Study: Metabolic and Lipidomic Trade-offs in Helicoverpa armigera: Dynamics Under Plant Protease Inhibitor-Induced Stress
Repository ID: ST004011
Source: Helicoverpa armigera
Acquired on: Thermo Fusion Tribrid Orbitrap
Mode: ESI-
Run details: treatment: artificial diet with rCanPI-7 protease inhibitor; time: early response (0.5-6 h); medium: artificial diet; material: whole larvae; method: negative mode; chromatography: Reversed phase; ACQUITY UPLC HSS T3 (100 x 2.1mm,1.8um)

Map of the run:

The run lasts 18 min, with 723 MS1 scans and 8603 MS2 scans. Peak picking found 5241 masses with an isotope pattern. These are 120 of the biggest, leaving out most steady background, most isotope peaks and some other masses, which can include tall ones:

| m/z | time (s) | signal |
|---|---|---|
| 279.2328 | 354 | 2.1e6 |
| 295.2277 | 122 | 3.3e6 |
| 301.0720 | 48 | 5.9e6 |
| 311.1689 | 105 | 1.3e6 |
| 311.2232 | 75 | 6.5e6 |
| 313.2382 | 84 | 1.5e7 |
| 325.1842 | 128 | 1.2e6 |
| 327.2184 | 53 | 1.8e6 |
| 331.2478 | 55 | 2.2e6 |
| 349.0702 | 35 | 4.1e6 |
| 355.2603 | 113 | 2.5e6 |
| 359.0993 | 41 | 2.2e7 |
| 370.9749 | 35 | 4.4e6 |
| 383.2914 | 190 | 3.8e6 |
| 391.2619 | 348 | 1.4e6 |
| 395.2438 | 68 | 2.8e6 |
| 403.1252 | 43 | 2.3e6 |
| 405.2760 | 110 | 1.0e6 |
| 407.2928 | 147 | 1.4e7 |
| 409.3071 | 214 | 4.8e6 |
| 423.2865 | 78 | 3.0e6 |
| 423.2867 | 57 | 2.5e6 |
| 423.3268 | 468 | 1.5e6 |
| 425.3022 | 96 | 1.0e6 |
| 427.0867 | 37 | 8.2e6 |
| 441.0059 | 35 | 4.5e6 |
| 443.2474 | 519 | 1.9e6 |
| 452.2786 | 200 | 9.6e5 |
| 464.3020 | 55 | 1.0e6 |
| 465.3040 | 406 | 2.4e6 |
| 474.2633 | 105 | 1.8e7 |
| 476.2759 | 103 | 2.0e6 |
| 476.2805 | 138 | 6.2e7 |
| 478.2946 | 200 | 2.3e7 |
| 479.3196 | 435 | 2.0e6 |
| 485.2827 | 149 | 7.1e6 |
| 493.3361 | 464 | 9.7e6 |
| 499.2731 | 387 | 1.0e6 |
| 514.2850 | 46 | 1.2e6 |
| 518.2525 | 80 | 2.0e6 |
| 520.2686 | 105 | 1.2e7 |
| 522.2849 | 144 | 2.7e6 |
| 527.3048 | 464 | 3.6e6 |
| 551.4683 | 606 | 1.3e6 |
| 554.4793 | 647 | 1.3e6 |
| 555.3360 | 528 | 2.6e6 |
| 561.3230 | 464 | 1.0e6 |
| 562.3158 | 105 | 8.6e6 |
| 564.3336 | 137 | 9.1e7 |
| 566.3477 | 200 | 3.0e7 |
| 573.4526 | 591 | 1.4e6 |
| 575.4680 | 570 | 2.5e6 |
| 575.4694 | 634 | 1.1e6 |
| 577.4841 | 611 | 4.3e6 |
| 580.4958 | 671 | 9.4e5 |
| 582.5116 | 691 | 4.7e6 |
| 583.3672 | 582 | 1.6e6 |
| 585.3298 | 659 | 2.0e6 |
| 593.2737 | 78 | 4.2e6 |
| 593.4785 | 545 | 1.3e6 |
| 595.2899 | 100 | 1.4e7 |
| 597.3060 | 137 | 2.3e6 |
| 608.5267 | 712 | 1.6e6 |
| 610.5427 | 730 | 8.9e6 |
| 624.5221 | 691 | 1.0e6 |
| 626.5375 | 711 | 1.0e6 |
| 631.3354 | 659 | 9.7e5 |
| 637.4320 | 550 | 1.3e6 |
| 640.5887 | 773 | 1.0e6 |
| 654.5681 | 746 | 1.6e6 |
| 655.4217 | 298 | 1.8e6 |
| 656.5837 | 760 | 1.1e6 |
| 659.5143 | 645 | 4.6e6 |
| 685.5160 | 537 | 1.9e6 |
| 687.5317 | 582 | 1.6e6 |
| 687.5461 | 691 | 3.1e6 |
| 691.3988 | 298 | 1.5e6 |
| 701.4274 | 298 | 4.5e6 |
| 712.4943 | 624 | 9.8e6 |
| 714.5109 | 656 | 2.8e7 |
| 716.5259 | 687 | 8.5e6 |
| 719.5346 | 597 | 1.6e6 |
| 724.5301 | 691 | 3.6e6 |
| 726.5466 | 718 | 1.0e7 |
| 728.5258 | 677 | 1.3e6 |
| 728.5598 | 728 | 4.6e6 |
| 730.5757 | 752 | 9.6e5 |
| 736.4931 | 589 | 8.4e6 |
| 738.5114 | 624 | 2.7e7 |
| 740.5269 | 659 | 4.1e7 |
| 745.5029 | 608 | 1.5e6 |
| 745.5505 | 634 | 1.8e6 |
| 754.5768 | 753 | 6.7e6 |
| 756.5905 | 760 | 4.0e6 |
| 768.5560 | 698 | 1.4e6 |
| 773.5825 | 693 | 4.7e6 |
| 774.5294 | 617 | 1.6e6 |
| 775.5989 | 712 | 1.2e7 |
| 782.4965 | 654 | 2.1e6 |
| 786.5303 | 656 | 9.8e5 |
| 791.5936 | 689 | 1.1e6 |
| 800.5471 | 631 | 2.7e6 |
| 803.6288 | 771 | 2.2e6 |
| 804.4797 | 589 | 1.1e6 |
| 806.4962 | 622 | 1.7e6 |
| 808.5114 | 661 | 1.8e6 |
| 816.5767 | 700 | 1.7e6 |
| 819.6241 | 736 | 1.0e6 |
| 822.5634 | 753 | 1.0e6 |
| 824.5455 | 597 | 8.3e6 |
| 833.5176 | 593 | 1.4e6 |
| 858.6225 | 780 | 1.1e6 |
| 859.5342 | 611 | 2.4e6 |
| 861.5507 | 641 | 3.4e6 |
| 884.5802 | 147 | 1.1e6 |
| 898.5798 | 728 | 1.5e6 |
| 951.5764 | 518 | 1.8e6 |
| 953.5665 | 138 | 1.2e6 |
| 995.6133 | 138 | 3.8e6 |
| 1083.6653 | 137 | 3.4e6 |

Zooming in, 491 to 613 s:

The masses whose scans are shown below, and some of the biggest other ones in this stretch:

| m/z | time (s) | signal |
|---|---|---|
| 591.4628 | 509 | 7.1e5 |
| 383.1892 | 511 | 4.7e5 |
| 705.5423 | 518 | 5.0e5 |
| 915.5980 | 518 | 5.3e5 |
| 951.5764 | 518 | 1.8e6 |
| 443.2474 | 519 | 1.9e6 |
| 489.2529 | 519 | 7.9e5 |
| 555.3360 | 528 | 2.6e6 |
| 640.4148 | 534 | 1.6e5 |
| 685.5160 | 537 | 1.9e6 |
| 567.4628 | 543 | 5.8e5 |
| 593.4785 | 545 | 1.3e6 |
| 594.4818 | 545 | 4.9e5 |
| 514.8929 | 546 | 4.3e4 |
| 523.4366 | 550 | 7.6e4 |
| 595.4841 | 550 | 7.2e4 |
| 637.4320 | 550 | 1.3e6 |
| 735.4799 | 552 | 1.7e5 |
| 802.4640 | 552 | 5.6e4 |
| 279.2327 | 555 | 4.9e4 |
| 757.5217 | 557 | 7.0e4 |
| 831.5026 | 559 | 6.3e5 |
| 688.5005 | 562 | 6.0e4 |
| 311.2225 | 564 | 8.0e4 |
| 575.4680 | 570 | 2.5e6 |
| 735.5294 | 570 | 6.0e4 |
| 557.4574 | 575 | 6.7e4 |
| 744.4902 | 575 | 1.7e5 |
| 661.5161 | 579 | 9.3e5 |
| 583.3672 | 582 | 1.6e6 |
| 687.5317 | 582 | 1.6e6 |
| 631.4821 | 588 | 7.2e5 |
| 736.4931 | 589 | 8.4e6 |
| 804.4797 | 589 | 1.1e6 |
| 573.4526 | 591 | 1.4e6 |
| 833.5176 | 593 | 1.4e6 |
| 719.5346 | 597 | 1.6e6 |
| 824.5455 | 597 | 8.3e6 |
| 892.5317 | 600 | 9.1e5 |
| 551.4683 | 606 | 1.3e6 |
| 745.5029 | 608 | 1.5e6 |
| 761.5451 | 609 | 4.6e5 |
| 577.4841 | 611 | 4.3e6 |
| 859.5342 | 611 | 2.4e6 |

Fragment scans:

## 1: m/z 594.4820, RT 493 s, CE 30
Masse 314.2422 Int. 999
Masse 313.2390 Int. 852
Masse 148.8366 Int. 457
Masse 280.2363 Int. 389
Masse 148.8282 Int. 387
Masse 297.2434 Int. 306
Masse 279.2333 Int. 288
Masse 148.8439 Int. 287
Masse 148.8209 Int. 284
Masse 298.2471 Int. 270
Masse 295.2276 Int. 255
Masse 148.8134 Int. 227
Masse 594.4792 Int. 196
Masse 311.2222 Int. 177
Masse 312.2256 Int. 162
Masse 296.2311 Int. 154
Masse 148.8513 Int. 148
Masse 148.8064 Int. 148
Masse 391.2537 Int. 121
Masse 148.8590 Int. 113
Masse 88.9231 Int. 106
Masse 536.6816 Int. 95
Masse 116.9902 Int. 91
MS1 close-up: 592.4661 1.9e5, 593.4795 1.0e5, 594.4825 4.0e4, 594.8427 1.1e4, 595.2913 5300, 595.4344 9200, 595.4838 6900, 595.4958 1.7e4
Ion formula C36H65O6-; adduct and structure open. What was isolated is the M+1 isotope of that ion.

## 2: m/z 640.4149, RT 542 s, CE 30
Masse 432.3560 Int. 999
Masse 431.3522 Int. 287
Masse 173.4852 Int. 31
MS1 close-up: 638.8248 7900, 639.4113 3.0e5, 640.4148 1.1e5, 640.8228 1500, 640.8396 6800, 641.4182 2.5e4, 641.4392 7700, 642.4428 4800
Ion formula C35H59O10-; adduct and structure open. What was isolated is the M+1 isotope of that ion.

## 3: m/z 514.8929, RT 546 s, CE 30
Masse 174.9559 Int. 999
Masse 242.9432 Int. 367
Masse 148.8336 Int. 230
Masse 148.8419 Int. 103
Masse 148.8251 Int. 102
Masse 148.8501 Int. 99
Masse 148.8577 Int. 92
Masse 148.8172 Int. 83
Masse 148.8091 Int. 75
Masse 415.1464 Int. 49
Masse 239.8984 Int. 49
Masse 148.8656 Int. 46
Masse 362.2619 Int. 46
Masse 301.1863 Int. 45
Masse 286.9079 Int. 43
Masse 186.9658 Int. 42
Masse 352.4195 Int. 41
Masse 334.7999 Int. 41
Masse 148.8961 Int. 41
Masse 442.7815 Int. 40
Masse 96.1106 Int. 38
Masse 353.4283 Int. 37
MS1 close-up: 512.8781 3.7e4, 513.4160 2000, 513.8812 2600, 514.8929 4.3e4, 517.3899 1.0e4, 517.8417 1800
Likely inorganic or metal-containing ion. Estimated probability 0.80.

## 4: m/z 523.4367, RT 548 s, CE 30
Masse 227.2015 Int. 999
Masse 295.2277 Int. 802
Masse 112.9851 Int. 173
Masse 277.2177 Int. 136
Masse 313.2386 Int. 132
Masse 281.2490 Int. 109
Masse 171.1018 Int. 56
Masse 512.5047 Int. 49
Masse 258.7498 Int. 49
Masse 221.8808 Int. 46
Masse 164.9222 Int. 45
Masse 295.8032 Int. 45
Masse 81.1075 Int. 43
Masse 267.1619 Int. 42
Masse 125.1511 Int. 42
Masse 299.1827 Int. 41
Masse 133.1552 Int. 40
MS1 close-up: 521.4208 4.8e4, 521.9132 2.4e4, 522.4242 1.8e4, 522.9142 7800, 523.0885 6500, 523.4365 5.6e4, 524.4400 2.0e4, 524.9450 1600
Ion formula probably C32H59O5-. Estimated probability 0.89.
Peak assignments:
313.2386 = C18H33O4-
295.2277 = C18H31O3-
281.2490 = C18H33O2-
277.2177 = C18H29O2-
227.2015 = C14H27O2-
171.1018 = C9H15O3-

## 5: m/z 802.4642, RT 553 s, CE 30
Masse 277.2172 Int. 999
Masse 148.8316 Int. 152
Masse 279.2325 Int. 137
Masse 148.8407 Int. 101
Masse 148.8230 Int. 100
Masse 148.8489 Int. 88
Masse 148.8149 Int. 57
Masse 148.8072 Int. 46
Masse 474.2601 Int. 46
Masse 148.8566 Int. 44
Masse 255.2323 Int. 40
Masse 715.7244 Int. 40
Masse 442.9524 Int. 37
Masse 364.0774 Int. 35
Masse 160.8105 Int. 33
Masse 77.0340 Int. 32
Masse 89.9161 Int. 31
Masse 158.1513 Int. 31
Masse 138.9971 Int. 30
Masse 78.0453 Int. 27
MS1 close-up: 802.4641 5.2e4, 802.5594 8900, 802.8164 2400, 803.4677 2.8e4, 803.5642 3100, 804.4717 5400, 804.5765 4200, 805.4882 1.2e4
Probably PE 36:6, C41H70NO8P, as [M-H+HCOONa]-. This ion alone may not settle the call. Estimated probability 0.78.
Peak assignments:
279.2325 = C18H31O2-
277.2172 = C18H29O2-
255.2323 = C16H31O2-

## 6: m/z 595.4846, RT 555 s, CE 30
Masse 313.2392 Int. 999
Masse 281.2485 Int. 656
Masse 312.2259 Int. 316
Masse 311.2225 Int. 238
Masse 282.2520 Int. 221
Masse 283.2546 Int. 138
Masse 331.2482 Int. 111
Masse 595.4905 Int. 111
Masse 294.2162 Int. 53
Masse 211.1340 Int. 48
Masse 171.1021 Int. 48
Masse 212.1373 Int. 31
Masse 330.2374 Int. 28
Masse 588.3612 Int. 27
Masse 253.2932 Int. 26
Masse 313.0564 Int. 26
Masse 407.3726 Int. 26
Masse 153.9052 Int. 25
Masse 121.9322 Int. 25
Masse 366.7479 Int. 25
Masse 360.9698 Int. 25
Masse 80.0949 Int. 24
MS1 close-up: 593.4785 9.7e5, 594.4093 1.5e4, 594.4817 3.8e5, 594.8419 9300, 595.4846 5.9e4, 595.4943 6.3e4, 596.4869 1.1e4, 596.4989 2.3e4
Ion formula probably C36H65O6-. What was isolated is the M+2 isotope of that ion. Estimated probability 0.75. The spectrum may be mixed.

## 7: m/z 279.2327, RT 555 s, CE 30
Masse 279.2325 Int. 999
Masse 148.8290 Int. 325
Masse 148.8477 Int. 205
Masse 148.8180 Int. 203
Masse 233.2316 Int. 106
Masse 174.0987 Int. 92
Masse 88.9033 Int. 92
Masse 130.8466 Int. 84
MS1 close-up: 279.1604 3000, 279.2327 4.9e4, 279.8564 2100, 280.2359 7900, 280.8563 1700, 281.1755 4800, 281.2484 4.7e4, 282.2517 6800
Ion formula C18H31O2-; adduct and structure open. May be an in-source fragment.

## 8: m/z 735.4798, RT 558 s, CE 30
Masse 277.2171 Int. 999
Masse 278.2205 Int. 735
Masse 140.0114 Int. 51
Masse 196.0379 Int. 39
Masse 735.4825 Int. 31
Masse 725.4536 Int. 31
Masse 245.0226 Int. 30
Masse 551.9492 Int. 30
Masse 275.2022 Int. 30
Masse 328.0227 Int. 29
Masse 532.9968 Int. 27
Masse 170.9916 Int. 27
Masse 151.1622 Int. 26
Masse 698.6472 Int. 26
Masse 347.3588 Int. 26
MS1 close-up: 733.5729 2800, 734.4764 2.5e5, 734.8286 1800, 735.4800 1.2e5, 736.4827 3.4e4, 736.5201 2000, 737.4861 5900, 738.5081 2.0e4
Probably PE 36:6, C41H70NO8P, as [M-H]-. What was isolated is the M+1 isotope of that ion. Estimated probability 0.89.

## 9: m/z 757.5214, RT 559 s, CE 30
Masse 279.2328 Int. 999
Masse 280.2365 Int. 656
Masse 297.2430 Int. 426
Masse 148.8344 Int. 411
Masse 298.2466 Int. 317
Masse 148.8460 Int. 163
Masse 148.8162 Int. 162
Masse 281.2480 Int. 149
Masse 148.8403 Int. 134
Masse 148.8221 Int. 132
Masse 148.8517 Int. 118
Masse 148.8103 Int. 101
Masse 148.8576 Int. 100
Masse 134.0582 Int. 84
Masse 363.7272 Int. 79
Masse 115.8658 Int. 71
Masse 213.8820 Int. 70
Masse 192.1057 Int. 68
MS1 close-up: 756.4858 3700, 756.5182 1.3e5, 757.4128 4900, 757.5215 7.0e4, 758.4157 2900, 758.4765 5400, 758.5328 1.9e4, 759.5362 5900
Ion formula probably C41H75NO9P-. What was isolated is the M+1 isotope of that ion.

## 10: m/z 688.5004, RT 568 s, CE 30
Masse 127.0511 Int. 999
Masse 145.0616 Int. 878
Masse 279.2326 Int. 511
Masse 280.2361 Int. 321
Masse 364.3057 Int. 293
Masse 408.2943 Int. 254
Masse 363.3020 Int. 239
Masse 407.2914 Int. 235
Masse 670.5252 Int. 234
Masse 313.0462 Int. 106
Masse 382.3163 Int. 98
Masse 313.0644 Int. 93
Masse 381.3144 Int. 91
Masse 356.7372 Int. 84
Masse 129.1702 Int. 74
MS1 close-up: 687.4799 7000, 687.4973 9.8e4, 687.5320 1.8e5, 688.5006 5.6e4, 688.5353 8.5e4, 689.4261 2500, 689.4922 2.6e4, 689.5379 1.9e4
Unassigned. The spectrum may be mixed.

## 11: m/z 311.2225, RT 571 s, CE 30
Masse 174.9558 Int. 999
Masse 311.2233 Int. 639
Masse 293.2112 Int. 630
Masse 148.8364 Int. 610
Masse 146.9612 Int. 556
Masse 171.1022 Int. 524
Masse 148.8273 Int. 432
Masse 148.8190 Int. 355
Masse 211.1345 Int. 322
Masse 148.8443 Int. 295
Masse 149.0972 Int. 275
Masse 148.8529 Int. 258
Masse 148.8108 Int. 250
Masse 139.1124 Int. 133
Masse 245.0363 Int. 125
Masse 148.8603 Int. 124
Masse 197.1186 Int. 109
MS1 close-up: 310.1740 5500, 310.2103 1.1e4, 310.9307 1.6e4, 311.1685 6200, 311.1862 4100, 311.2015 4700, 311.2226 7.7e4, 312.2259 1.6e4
Ion formula probably C18H31O4-. May be an in-source fragment. Much of the strong signal is not assigned to this ion.

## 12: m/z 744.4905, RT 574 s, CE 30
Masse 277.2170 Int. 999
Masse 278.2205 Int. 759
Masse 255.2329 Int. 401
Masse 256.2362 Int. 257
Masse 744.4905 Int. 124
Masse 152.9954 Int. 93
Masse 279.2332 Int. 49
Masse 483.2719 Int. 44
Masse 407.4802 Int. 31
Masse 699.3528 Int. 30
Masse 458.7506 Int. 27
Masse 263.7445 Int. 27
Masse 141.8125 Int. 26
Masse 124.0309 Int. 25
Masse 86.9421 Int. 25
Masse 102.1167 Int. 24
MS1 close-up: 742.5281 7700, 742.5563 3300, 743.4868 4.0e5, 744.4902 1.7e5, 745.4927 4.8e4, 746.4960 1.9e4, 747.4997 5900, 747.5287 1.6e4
Ion formula probably C40H72O10P-.

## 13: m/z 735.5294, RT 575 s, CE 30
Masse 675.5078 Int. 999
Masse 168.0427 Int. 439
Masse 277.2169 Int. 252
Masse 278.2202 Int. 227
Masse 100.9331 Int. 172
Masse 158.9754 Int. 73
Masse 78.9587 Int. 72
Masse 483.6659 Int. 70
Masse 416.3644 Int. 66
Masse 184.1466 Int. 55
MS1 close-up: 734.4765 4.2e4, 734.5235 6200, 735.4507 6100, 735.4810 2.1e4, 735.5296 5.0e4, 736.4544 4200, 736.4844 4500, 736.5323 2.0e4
Ion formula probably C38H76N2O9P-. Estimated probability 0.72.
Peak assignments:
675.5078 = C36H72N2O7P- (loss of C2H4O2)
277.2169 = C18H29O2-
168.0427 = C4H11NO4P-
78.9587 = O3P-

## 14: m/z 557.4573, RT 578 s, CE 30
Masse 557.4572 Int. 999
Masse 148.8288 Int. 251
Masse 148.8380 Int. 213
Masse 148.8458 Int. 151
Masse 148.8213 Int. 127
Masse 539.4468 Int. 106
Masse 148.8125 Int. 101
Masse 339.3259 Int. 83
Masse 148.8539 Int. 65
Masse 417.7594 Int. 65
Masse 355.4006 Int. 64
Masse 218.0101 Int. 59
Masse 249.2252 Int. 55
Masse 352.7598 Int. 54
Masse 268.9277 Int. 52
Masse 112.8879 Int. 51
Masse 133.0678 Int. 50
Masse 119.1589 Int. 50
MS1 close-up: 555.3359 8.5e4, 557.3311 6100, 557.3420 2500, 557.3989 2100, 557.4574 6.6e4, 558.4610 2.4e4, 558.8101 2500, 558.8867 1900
Ion formula C36H61O4-; adduct and structure open. This ion alone may not settle the call.

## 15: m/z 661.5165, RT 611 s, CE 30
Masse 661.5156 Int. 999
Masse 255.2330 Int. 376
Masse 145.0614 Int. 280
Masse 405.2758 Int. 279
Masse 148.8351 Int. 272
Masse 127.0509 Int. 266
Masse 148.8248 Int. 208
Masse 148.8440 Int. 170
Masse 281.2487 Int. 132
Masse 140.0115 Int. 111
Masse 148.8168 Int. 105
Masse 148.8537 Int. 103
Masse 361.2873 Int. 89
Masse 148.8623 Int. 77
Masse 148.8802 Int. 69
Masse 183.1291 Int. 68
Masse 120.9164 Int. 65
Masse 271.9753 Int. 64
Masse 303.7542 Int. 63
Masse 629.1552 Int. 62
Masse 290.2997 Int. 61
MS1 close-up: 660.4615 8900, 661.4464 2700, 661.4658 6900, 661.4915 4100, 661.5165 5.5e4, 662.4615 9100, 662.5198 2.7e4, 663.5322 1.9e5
Ion formula probably C39H69N2O6-. This scan alone may not settle the call. Estimated probability 0.73.
Peak assignments:
661.5156 = C39H69N2O6- (precursor)
405.2758 = C23H37N2O4-
361.2873 = C22H37N2O2-
281.2487 = C18H33O2-
255.2330 = C16H31O2-
145.0614 = C5H9N2O3-
140.0115 = C6H4O4-•
127.0509 = C5H7N2O2-

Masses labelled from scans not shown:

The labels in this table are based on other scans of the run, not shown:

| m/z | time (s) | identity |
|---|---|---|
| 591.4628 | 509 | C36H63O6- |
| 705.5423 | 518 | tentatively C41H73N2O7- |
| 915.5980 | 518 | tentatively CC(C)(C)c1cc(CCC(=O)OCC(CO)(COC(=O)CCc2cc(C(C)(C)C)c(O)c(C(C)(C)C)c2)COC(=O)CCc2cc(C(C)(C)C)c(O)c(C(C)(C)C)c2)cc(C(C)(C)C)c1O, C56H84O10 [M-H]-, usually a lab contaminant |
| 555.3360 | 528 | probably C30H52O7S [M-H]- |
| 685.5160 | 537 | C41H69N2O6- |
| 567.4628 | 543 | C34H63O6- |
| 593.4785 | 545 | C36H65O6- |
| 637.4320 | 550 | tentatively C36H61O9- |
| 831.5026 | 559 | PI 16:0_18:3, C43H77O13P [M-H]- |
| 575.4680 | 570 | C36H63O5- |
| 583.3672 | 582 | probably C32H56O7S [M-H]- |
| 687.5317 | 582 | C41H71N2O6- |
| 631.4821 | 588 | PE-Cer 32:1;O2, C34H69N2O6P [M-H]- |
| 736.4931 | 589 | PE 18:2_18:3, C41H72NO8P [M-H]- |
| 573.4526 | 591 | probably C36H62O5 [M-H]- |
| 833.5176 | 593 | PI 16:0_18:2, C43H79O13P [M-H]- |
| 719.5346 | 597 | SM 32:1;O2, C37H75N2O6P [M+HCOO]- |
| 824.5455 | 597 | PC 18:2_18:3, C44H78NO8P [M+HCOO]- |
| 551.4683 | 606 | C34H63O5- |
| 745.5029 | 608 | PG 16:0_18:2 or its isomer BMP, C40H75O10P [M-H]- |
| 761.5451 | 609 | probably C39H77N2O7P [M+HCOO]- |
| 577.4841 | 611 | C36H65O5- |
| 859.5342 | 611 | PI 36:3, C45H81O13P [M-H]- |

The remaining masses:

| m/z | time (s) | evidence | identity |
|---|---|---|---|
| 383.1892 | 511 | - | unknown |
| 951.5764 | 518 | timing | probably [M+Cl]- of the molecule that gives 915.5980 (C56H84O10), usually a lab contaminant |
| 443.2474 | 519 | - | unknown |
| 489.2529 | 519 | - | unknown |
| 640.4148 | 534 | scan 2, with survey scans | probably an isotope peak of 639.4112 |
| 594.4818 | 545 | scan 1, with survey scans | probably an isotope peak of 593.4785 |
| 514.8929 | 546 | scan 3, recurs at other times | probably an inorganic or metal-containing ion (perhaps background, or a peak's tail) |
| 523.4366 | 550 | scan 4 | tentatively C32H59O5- |
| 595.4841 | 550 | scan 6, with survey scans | probably an isotope peak of 593.4785 |
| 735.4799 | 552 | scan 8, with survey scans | probably an isotope peak of 734.4764 |
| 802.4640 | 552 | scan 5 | likely PE 36:6, C41H70NO8P [M-H+HCOONa]- |
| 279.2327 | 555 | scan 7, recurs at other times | probably C18H31O2- (perhaps background, or a peak's tail) |
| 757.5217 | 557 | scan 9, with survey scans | probably an isotope peak of 756.5184 |
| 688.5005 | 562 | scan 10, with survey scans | probably an isotope peak of 687.4971 |
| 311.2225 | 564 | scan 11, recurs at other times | tentatively C18H31O4- (the spectrum may be mixed) (perhaps background, or a peak's tail) |
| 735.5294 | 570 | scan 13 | tentatively C38H76N2O9P- |
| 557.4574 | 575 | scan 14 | probably C36H61O4- |
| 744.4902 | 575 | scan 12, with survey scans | probably an isotope peak of 743.4867 |
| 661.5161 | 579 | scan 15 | tentatively C39H69N2O6- |
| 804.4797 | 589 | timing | probably [M-H+HCOONa]- of the molecule that gives 736.4931 (PE 18:2_18:3) |
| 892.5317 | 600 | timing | probably [M+HCOO+HCOONa]- of the molecule that gives 824.5455 (PC 18:2_18:3) |

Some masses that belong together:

- At 518 s, 2 masses probably come from one molecule, tentatively CC(C)(C)c1cc(CCC(=O)OCC(CO)(COC(=O)CCc2cc(C(C)(C)C)c(O)c(C(C)(C)C)c2)COC(=O)CCc2cc(C(C)(C)C)c(O)c(C(C)(C)C)c2)cc(C(C)(C)C)c1O (C56H84O10), usually a lab contaminant: 915.5980 [M-H]- and 951.5764 [M+Cl]-.
- At 589 s, 2 masses probably come from one molecule, PE 18:2_18:3 (C41H72NO8P): 736.4931 [M-H]- and 804.4797 [M-H+HCOONa]-.
- At 597 s, 2 masses probably come from one molecule, PC 18:2_18:3 (C44H78NO8P): 824.5455 [M+HCOO]- and 892.5317 [M+HCOO+HCOONa]-.